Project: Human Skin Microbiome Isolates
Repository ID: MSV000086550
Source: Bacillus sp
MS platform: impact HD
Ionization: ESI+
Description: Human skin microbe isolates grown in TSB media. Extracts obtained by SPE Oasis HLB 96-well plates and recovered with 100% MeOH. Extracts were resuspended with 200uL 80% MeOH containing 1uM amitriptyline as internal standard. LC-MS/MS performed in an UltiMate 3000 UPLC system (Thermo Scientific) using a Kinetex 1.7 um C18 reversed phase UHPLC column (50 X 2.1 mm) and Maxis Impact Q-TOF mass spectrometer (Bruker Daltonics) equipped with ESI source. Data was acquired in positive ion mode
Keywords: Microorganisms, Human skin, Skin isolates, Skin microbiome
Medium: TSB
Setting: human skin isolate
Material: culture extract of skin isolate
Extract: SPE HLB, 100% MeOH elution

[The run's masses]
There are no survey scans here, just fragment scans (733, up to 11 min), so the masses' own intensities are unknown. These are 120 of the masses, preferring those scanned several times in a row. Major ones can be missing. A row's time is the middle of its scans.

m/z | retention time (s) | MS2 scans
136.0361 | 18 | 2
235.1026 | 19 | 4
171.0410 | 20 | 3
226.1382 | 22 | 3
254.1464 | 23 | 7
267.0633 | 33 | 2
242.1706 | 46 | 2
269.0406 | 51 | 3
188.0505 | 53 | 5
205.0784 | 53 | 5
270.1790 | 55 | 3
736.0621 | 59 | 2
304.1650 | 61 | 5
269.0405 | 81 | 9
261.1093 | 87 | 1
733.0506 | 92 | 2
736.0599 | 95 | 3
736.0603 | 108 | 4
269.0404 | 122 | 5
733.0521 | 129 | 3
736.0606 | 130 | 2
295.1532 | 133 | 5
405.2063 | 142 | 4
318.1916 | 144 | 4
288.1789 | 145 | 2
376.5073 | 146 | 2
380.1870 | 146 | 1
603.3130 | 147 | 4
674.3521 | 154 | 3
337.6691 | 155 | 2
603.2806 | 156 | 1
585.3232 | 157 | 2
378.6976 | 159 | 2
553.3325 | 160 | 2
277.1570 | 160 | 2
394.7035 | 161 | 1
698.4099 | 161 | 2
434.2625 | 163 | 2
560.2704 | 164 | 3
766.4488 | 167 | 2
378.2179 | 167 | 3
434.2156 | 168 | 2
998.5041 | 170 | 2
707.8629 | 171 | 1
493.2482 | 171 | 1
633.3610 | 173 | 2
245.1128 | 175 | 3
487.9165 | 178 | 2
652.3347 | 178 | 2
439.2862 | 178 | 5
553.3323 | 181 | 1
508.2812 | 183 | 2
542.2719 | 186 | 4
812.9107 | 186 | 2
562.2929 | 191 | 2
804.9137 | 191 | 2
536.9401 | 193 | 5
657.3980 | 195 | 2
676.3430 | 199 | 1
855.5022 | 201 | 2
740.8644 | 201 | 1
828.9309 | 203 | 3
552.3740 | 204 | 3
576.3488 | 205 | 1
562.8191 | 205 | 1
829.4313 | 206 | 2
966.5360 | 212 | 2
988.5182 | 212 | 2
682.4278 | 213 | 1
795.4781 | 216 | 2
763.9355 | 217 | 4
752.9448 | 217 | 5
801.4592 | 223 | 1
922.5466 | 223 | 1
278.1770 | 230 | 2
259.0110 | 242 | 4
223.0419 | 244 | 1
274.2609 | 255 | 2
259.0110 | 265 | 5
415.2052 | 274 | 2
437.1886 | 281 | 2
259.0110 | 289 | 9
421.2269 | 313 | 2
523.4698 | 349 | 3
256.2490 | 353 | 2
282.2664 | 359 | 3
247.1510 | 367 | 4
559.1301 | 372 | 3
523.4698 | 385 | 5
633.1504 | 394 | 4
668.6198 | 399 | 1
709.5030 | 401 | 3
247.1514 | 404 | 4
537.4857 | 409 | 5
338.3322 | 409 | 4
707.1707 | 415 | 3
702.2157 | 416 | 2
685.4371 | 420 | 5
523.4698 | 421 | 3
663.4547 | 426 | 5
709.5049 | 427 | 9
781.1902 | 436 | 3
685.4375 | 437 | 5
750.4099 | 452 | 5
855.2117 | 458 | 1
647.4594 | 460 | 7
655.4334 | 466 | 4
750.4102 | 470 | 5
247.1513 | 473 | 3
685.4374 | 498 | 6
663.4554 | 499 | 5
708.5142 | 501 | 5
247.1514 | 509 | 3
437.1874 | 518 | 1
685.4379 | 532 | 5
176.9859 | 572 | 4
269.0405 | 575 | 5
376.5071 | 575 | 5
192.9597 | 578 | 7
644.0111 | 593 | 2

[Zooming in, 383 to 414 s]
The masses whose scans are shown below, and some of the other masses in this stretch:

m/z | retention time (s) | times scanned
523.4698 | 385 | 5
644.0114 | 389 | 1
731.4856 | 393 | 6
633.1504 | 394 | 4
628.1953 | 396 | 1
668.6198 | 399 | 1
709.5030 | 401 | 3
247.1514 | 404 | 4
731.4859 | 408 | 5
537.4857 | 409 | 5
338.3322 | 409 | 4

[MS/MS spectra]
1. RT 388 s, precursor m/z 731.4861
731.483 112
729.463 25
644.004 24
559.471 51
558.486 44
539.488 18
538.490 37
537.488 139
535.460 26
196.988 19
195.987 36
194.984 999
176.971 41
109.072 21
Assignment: Ion formula probably C37H73NaO10P+.
Assigned peaks:
- 731.483: C37H73NaO10P+ precursor
- 537.488: C34H65O4+

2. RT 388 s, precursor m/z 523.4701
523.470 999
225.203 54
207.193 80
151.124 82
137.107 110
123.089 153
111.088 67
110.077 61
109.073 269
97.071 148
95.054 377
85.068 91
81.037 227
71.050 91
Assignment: Low-mass fragments fit 137.107 C8H13N2+. No confident formula. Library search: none.

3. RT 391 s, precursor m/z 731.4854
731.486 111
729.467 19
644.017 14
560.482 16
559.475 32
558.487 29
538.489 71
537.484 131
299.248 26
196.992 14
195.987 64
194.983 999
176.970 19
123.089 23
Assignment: Ion formula probably C37H73NaO10P+.
Assigned peaks:
- 731.486: C37H73NaO10P+ precursor
- 537.484: C32H66NaO4+

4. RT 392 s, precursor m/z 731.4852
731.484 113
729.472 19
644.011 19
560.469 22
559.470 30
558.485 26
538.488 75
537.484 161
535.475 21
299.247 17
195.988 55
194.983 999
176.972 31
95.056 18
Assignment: Ion formula probably C37H73NaO10P+.
Assigned peaks:
- 731.484: C37H73NaO10P+ precursor
- 537.484: C32H66NaO4+

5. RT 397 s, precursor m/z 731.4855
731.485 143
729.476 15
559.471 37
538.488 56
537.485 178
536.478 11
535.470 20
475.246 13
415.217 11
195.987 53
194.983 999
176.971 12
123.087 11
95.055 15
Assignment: Ion formula probably C37H73NaO10P+.
Assigned peaks:
- 731.485: C37H73NaO10P+ precursor
- 537.485: C32H66NaO4+

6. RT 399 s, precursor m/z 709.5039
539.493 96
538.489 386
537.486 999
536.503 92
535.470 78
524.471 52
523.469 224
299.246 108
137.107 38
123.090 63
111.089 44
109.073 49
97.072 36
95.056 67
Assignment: Ion formula probably C37H74O10P+.
Assigned peaks:
- 537.486: C34H65O4+

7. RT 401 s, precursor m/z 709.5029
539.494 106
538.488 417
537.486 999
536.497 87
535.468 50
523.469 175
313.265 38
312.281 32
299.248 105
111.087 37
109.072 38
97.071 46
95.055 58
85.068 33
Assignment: Ion formula probably C37H74O10P+.
Assigned peaks:
- 537.486: C34H65O4+

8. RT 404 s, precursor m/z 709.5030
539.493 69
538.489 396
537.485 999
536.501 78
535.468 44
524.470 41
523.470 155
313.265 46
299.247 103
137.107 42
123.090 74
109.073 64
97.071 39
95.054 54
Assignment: Ion formula C37H74O10P+; adduct and structure open. A better scan would help confirm this.

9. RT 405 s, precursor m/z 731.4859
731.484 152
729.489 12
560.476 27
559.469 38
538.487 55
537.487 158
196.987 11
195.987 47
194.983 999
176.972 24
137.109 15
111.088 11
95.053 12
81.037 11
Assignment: Ion formula probably C37H73NaO10P+.

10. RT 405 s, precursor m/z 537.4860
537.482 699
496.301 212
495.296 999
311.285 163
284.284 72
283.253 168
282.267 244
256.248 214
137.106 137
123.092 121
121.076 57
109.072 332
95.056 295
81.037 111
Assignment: Low-mass fragments fit 123.092 C7H11N2+, 121.076 C7H9N2+. No confident formula. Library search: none.

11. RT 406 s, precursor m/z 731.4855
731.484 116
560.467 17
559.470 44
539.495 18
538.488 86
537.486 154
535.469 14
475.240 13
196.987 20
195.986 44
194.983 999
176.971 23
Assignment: Ion formula probably C37H73NaO10P+.
Assigned peaks:
- 731.484: C37H73NaO10P+ precursor
- 559.470: C34H64NaO4+
- 537.486: C32H66NaO4+

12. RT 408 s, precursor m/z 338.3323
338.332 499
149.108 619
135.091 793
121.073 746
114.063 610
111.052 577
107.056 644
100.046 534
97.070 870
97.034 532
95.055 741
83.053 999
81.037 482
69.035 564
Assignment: Low-mass fragments fit 135.091 C8H11N2+. No confident formula. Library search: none.

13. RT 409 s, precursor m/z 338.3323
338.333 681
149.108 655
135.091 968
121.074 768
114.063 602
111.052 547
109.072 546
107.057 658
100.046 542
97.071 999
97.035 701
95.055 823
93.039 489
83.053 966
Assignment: No confident formula. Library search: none.

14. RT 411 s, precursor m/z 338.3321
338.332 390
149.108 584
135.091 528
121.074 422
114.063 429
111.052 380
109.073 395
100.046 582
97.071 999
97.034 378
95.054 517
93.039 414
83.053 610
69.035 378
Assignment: Low-mass fragments fit 135.091 C8H11N2+. No confident formula. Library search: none.

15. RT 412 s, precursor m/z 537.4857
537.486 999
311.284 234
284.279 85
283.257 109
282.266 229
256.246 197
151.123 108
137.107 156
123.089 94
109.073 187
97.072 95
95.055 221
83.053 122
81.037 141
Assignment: Low-mass fragments fit 151.123 C9H15N2+, 137.107 C8H13N2+. No confident formula. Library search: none.

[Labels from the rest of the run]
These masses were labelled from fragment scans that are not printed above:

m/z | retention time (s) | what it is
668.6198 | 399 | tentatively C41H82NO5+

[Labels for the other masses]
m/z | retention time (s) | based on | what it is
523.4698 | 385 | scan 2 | unknown
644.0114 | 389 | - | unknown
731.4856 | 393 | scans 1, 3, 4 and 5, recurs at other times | tentatively C37H73NaO10P+ (perhaps background, or a peak's tail)
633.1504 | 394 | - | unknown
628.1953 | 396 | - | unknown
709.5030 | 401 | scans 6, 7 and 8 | tentatively C37H74O10P+
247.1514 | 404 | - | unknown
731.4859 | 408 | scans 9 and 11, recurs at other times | tentatively C37H73NaO10P+ (perhaps background, or a peak's tail)
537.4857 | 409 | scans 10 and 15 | unknown
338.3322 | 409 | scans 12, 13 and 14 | unknown